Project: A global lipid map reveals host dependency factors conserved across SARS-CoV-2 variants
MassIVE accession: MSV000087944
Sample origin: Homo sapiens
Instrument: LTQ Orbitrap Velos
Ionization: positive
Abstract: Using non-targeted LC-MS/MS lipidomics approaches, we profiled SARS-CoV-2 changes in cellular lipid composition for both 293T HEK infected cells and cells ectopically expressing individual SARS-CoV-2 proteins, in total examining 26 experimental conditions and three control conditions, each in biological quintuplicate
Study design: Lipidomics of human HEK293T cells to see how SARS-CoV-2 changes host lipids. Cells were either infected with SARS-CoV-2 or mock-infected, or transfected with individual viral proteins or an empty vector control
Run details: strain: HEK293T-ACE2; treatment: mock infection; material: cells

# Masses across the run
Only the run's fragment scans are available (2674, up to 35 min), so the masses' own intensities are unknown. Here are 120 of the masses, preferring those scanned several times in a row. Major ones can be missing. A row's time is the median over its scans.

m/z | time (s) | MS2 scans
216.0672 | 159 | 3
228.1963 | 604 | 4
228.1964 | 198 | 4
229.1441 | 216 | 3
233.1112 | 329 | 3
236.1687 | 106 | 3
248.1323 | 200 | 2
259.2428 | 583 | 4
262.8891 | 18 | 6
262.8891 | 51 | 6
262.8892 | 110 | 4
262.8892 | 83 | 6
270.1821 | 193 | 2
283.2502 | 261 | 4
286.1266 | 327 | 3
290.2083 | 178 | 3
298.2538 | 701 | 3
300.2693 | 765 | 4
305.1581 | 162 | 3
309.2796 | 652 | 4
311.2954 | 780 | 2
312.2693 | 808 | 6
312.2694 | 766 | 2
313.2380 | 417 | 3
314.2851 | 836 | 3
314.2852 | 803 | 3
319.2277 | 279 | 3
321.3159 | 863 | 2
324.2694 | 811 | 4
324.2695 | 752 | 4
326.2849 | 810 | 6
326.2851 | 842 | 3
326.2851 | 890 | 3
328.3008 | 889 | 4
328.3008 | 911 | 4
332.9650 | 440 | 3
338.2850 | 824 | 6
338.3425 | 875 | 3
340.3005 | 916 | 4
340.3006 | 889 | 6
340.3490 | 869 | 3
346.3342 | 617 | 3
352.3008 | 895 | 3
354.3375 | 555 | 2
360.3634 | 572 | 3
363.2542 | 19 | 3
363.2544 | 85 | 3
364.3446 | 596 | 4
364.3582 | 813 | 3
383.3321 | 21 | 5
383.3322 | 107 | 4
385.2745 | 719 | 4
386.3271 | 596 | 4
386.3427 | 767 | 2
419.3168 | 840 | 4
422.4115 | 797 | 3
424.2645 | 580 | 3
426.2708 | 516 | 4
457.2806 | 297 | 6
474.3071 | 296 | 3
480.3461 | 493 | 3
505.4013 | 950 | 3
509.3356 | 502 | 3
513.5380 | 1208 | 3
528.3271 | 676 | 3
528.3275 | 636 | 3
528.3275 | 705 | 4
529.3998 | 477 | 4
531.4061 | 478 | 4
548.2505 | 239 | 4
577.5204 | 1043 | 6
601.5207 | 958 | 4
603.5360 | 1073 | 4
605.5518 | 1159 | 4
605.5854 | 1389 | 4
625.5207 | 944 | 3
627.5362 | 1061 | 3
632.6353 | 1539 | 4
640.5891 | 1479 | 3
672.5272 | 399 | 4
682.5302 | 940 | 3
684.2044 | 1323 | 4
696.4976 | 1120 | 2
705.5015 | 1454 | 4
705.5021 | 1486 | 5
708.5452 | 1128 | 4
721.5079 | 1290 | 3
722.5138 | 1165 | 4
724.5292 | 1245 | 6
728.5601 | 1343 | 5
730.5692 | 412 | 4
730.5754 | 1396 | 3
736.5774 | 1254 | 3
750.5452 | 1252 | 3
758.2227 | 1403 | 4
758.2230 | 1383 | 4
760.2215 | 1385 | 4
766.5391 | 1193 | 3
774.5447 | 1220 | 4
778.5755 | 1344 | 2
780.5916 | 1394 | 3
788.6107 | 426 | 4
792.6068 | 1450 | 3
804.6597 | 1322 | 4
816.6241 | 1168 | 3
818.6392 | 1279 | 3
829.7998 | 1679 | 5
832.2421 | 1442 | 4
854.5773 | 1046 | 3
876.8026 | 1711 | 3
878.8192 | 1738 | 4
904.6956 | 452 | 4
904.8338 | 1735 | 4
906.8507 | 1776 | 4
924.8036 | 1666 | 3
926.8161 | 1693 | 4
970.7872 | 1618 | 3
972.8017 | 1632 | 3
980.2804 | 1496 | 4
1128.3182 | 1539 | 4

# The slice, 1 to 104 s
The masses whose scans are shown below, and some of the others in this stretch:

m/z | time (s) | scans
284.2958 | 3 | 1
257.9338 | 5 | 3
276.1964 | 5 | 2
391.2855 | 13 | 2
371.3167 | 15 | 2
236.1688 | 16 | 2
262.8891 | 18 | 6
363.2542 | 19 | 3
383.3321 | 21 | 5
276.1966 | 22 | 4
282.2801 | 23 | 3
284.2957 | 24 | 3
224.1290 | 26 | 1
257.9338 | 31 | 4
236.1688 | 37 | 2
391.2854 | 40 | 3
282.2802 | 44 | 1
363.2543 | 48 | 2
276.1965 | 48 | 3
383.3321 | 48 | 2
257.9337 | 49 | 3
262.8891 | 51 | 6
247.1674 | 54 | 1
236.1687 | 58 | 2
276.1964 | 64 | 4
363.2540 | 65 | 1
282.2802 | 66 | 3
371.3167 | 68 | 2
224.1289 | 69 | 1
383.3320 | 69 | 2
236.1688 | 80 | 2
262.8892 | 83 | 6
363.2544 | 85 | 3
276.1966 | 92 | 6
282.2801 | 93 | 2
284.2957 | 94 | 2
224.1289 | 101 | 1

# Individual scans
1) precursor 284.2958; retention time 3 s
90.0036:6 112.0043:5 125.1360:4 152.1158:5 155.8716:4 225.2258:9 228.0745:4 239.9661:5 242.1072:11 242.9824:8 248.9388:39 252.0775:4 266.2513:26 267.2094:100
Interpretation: Best ion formula, uncertain: C18H38NO+. Much of the strong signal is not assigned to this ion.

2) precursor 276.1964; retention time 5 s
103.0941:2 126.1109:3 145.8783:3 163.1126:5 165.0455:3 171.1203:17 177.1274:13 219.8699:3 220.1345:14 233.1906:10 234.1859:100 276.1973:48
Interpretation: Ion formula C17H26NO2+; adduct and structure open.
Annotated peaks:
  276.1973 = precursor
  234.1859 = C15H24NO+ loss of C2H2O
  233.1906 = C16H25O+ loss of HNCO
  220.1345 = C13H18NO2+ loss of C4H8
  177.1274 = C12H17O+ loss of C5H9NO
  163.1126 = C11H15O+ loss of C6H11NO

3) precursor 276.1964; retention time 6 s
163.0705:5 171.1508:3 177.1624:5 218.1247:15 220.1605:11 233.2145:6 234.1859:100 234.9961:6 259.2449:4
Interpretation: Likely formula C17H25NO2 ([M+H]+, ion C17H26NO2+). A better scan would help confirm this.
Annotated peaks:
  234.1859 = C15H24NO+ loss of C2H2O

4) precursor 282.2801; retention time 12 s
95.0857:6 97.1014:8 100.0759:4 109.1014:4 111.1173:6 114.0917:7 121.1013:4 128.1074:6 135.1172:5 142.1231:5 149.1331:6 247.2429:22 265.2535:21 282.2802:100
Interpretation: Tentatively the lipid FA 18:1 amide (C18H35NO, [M+H]+).
Annotated peaks:
  282.2802 = precursor
  265.2535 = C18H33O+ loss of NH3
  247.2429 = C18H31+ loss of H2O + NH3
  149.1331 = C11H17+
  142.1231 = C8H16NO+ loss of C10H20
  135.1172 = C10H15+
  128.1074 = C7H14NO+ loss of C11H22
  121.1013 = C9H13+
  114.0917 = C6H12NO+ loss of C12H24
  111.1173 = C8H15+ loss of C10H21NO
  109.1014 = C8H13+ loss of C10H23NO
  100.0759 = C5H10NO+ loss of C13H26
  97.1014 = C7H13+ loss of C11H23NO
  95.0857 = C7H11+ loss of C11H25NO

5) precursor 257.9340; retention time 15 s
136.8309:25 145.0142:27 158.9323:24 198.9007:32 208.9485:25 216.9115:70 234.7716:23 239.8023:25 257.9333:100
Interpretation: Reads as inorganic or metal-containing ion.

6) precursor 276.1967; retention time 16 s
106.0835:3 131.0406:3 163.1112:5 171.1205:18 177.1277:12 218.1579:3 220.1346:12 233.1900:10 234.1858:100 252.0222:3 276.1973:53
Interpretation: Ion formula C17H26NO2+; adduct and structure open.
Annotated peaks:
  276.1973 = precursor
  234.1858 = C15H24NO+ loss of C2H2O
  233.1900 = C16H25O+ loss of HNCO
  220.1346 = C13H18NO2+ loss of C4H8
  177.1277 = C12H17O+ loss of C5H9NO

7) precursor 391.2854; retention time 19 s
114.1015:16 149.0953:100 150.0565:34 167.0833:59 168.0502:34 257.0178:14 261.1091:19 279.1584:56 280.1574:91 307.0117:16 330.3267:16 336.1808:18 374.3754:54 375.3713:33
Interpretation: Best ion formula, uncertain: C24H39O4+. A better scan would help confirm this. Much of the strong signal is not assigned to this ion.

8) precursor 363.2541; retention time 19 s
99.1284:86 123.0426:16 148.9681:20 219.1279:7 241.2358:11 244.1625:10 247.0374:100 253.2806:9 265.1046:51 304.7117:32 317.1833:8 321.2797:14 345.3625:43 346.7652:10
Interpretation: Best ion formula, uncertain: C22H35O4+. A better scan would help confirm this. Much of the strong signal is not assigned to this ion.

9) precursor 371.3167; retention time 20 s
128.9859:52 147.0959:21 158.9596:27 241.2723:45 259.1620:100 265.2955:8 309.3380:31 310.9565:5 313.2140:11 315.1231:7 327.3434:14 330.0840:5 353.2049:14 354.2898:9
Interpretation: Best ion formula, uncertain: C22H43O4+. A better scan would help confirm this. Much of the strong signal is not assigned to this ion.

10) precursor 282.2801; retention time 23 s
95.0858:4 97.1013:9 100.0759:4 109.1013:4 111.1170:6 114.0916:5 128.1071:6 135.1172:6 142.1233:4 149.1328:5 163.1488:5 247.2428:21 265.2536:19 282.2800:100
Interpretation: Tentatively the lipid FA 18:1 amide (C18H35NO, [M+H]+).
Annotated peaks:
  282.2800 = precursor
  265.2536 = C18H33O+ loss of NH3
  247.2428 = C18H31+ loss of H2O + NH3
  149.1328 = C11H17+
  142.1233 = C8H16NO+ loss of C10H20
  135.1172 = C10H15+
  128.1071 = C7H14NO+ loss of C11H22
  114.0916 = C6H12NO+ loss of C12H24
  111.1170 = C8H15+ loss of C10H21NO
  109.1013 = C8H13+ loss of C10H23NO
  100.0759 = C5H10NO+ loss of C13H26
  97.1013 = C7H13+ loss of C11H23NO
  95.0858 = C7H11+ loss of C11H25NO

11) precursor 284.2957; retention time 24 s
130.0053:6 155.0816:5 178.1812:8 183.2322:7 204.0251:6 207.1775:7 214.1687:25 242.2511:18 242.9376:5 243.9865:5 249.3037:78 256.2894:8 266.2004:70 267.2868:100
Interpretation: Best ion formula, uncertain: C18H38NO+. Much of the strong signal is not assigned to this ion.

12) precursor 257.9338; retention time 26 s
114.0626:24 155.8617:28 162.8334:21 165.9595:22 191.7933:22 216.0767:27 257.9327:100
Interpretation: Reads as inorganic or metal-containing ion.

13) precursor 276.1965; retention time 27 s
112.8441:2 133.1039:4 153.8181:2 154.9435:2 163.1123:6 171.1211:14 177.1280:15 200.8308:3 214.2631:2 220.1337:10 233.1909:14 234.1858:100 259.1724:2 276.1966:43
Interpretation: Ion formula C17H26NO2+; adduct and structure open.
Annotated peaks:
  276.1966 = precursor
  234.1858 = C15H24NO+ loss of C2H2O
  233.1909 = C16H25O+ loss of HNCO
  220.1337 = C13H18NO2+ loss of C4H8
  177.1280 = C12H17O+ loss of C5H9NO
  163.1123 = C11H15O+ loss of C6H11NO

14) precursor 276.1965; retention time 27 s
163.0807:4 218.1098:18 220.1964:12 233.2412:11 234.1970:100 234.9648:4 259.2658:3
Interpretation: Ion formula C17H26NO2+; adduct and structure open. A better scan would help confirm this.

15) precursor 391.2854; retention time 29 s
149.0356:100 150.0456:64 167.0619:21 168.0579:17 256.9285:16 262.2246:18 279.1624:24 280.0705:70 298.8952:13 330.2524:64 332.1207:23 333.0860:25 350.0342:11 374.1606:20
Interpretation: Best ion formula, uncertain: C24H39O4+. A better scan would help confirm this. Much of the strong signal is not assigned to this ion.

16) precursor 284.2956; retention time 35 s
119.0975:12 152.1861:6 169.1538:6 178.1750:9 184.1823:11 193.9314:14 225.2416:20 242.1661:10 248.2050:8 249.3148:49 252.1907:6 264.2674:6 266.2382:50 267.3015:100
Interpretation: Best ion formula, uncertain: C18H38NO+. Much of the strong signal is not assigned to this ion.

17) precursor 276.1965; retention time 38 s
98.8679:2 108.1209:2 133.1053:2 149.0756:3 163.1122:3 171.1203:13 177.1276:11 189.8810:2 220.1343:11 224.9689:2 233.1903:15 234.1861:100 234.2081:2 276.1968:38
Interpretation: Ion formula C17H26NO2+; adduct and structure open.
Annotated peaks:
  276.1968 = precursor
  234.1861 = C15H24NO+ loss of C2H2O
  233.1903 = C16H25O+ loss of HNCO
  220.1343 = C13H18NO2+ loss of C4H8
  177.1276 = C12H17O+ loss of C5H9NO

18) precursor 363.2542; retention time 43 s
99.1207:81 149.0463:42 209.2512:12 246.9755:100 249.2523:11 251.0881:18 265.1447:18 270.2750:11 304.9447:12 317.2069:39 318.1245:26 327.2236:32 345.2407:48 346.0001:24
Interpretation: Best ion formula, uncertain: C22H35O4+. A better scan would help confirm this. Much of the strong signal is not assigned to this ion.

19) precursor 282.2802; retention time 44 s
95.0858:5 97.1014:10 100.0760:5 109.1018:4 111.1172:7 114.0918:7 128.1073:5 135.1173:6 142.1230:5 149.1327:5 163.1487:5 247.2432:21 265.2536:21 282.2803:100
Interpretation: Tentatively the lipid FA 18:1 amide (C18H35NO, [M+H]+).
Annotated peaks:
  282.2803 = precursor
  265.2536 = C18H33O+ loss of NH3
  247.2432 = C18H31+ loss of H2O + NH3
  149.1327 = C11H17+
  142.1230 = C8H16NO+ loss of C10H20
  135.1173 = C10H15+
  128.1073 = C7H14NO+ loss of C11H22
  114.0918 = C6H12NO+ loss of C12H24
  111.1172 = C8H15+ loss of C10H21NO
  109.1018 = C8H13+ loss of C10H23NO
  100.0760 = C5H10NO+ loss of C13H26
  97.1014 = C7H13+ loss of C11H23NO
  95.0858 = C7H11+ loss of C11H25NO

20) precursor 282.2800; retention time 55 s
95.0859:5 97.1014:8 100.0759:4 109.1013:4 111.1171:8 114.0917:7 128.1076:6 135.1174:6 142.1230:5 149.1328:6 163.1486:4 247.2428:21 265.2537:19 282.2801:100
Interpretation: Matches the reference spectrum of FA 18:1 amide: C18H35NO, ion [M+H]+.
Annotated peaks:
  282.2801 = precursor
  265.2537 = C18H33O+ loss of NH3
  247.2428 = C18H31+ loss of H2O + NH3
  149.1328 = C11H17+
  142.1230 = C8H16NO+ loss of C10H20
  135.1174 = C10H15+
  128.1076 = C7H14NO+ loss of C11H22
  114.0917 = C6H12NO+ loss of C12H24
  111.1171 = C8H15+ loss of C10H21NO
  109.1013 = C8H13+ loss of C10H23NO
  100.0759 = C5H10NO+ loss of C13H26
  97.1014 = C7H13+ loss of C11H23NO
  95.0859 = C7H11+ loss of C11H25NO

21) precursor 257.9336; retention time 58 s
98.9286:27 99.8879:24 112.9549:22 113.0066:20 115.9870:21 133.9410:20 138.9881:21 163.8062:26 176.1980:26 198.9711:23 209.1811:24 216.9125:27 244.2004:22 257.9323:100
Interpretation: Reads as inorganic or metal-containing ion.

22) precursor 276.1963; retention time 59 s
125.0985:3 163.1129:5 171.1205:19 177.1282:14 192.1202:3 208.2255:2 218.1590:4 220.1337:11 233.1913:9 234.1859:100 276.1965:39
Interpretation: Ion formula C17H26NO2+; adduct and structure open.
Annotated peaks:
  276.1965 = precursor
  234.1859 = C15H24NO+ loss of C2H2O
  233.1913 = C16H25O+ loss of HNCO
  220.1337 = C13H18NO2+ loss of C4H8
  177.1282 = C12H17O+ loss of C5H9NO
  163.1129 = C11H15O+ loss of C6H11NO

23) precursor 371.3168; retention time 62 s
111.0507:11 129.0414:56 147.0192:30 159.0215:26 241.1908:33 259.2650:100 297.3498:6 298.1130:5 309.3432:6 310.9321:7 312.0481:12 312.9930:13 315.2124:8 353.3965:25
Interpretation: Best ion formula, uncertain: C22H43O4+. Much of the strong signal is not assigned to this ion.

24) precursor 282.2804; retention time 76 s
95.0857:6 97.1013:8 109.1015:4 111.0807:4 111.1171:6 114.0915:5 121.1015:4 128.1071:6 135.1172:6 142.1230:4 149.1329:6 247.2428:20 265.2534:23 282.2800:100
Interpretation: Lipid FA 18:1 amide (C18H35NO, [M+H]+), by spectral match.
Annotated peaks:
  282.2800 = precursor
  265.2534 = C18H33O+ loss of NH3
  247.2428 = C18H31+ loss of H2O + NH3
  149.1329 = C11H17+
  142.1230 = C8H16NO+ loss of C10H20
  135.1172 = C10H15+
  128.1071 = C7H14NO+ loss of C11H22
  121.1015 = C9H13+
  114.0915 = C6H12NO+ loss of C12H24
  111.1171 = C8H15+ loss of C10H21NO
  111.0807 = C7H11O+ loss of C11H25N
  109.1015 = C8H13+ loss of C10H23NO
  97.1013 = C7H13+ loss of C11H23NO
  95.0857 = C7H11+ loss of C11H25NO

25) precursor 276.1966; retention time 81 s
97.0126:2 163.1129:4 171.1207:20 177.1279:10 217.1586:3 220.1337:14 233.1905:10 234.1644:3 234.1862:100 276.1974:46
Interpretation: Ion formula C17H26NO2+; adduct and structure open.
Annotated peaks:
  276.1974 = precursor
  234.1862 = C15H24NO+ loss of C2H2O
  233.1905 = C16H25O+ loss of HNCO
  220.1337 = C13H18NO2+ loss of C4H8
  177.1279 = C12H17O+ loss of C5H9NO

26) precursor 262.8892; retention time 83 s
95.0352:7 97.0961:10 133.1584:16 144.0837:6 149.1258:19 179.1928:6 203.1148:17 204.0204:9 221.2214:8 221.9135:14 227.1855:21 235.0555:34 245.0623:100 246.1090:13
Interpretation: Reads as inorganic or metal-containing ion. A better scan would help confirm this.

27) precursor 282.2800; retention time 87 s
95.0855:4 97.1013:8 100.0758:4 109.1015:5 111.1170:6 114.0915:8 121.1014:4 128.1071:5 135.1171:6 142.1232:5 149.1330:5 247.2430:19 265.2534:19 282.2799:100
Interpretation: C18H35NO, seen as [M+H]+: FA 18:1 amide. Class: fatty acid amide.
Annotated peaks:
  282.2799 = precursor
  265.2534 = C18H33O+ loss of NH3
  247.2430 = C18H31+ loss of H2O + NH3
  149.1330 = C11H17+
  142.1232 = C8H16NO+ loss of C10H20
  135.1171 = C10H15+
  128.1071 = C7H14NO+ loss of C11H22
  121.1014 = C9H13+
  114.0915 = C6H12NO+ loss of C12H24
  111.1170 = C8H15+ loss of C10H21NO
  109.1015 = C8H13+ loss of C10H23NO
  100.0758 = C5H10NO+ loss of C13H26
  97.1013 = C7H13+ loss of C11H23NO
  95.0855 = C7H11+ loss of C11H25NO

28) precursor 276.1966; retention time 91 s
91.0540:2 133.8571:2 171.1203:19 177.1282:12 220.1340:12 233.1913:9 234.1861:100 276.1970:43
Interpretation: Ion formula C17H26NO2+; adduct and structure open.
Annotated peaks:
  276.1970 = precursor
  234.1861 = C15H24NO+ loss of C2H2O
  233.1913 = C16H25O+ loss of HNCO
  220.1340 = C13H18NO2+ loss of C4H8
  177.1282 = C12H17O+ loss of C5H9NO

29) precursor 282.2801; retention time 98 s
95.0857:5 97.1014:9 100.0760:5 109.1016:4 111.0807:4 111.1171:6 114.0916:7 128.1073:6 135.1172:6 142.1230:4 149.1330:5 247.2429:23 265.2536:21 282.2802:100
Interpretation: C18H35NO, seen as [M+H]+: FA 18:1 amide.
Annotated peaks:
  282.2802 = precursor
  265.2536 = C18H33O+ loss of NH3
  247.2429 = C18H31+ loss of H2O + NH3
  149.1330 = C11H17+
  142.1230 = C8H16NO+ loss of C10H20
  135.1172 = C10H15+
  128.1073 = C7H14NO+ loss of C11H22
  114.0916 = C6H12NO+ loss of C12H24
  111.1171 = C8H15+ loss of C10H21NO
  111.0807 = C7H11O+ loss of C11H25N
  109.1016 = C8H13+ loss of C10H23NO
  100.0760 = C5H10NO+ loss of C13H26
  97.1014 = C7H13+ loss of C11H23NO
  95.0857 = C7H11+ loss of C11H25NO

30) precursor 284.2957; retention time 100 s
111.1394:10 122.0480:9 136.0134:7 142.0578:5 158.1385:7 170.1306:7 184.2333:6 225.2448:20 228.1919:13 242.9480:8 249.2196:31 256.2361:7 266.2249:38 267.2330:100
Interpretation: Best ion formula, uncertain: C18H38NO+. Much of the strong signal is not assigned to this ion.

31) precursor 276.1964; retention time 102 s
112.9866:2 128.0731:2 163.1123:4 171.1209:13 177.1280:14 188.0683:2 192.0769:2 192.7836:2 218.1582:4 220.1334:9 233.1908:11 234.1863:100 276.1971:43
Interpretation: Ion formula C17H26NO2+; adduct and structure open.
Annotated peaks:
  276.1971 = precursor
  234.1863 = C15H24NO+ loss of C2H2O
  233.1908 = C16H25O+ loss of HNCO
  220.1334 = C13H18NO2+ loss of C4H8
  177.1280 = C12H17O+ loss of C5H9NO

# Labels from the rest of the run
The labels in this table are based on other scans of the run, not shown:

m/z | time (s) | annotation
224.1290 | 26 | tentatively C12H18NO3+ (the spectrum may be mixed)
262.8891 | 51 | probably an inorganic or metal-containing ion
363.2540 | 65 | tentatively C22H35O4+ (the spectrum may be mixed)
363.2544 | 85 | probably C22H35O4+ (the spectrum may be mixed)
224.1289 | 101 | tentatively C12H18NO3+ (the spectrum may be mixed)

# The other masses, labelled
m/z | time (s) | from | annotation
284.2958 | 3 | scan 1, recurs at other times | tentatively C18H38NO+ (the spectrum may be mixed) (perhaps background, or a peak's tail)
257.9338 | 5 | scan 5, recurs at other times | probably an inorganic or metal-containing ion (perhaps background, or a peak's tail)
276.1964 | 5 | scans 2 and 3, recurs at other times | probably C17H25NO2 [M+H]+ (perhaps background, or a peak's tail)
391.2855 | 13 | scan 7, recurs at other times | tentatively C24H39O4+ (the spectrum may be mixed) (perhaps background, or a peak's tail)
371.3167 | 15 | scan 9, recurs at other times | tentatively C22H43O4+ (the spectrum may be mixed) (perhaps background, or a peak's tail)
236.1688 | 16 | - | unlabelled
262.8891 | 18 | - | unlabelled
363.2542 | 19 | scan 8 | tentatively C22H35O4+ (the spectrum may be mixed)
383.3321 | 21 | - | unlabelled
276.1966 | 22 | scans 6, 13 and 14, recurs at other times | C17H26NO2+ (perhaps background, or a peak's tail)
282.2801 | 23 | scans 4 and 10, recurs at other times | tentatively FA 18:1 amide, C18H35NO [M+H]+, usually a lab contaminant (perhaps background, or a peak's tail)
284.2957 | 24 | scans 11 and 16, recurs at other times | tentatively C18H38NO+ (the spectrum may be mixed) (perhaps background, or a peak's tail)
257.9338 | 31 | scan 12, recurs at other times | probably an inorganic or metal-containing ion (perhaps background, or a peak's tail)
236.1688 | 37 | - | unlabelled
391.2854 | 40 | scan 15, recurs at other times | tentatively C24H39O4+ (the spectrum may be mixed) (perhaps background, or a peak's tail)
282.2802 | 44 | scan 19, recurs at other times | tentatively FA 18:1 amide, C18H35NO [M+H]+, usually a lab contaminant (perhaps background, or a peak's tail)
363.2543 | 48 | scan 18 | tentatively C22H35O4+ (the spectrum may be mixed)
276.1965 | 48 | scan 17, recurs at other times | C17H26NO2+ (perhaps background, or a peak's tail)
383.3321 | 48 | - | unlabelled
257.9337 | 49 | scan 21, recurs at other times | probably an inorganic or metal-containing ion (perhaps background, or a peak's tail)
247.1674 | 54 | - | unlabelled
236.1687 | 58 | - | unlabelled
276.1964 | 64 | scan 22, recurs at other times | C17H26NO2+ (perhaps background, or a peak's tail)
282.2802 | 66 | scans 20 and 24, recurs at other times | putatively FA 18:1 amide, C18H35NO [M+H]+, usually a lab contaminant (perhaps background, or a peak's tail)
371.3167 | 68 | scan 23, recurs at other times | tentatively C22H43O4+ (the spectrum may be mixed) (perhaps background, or a peak's tail)
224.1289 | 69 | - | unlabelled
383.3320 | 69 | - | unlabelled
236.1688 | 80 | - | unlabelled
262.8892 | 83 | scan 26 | probably an inorganic or metal-containing ion
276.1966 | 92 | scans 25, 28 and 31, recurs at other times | C17H26NO2+ (perhaps background, or a peak's tail)
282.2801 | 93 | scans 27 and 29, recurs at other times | putatively FA 18:1 amide, C18H35NO [M+H]+, usually a lab contaminant (perhaps background, or a peak's tail)
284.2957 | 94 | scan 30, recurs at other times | tentatively C18H38NO+ (the spectrum may be mixed) (perhaps background, or a peak's tail)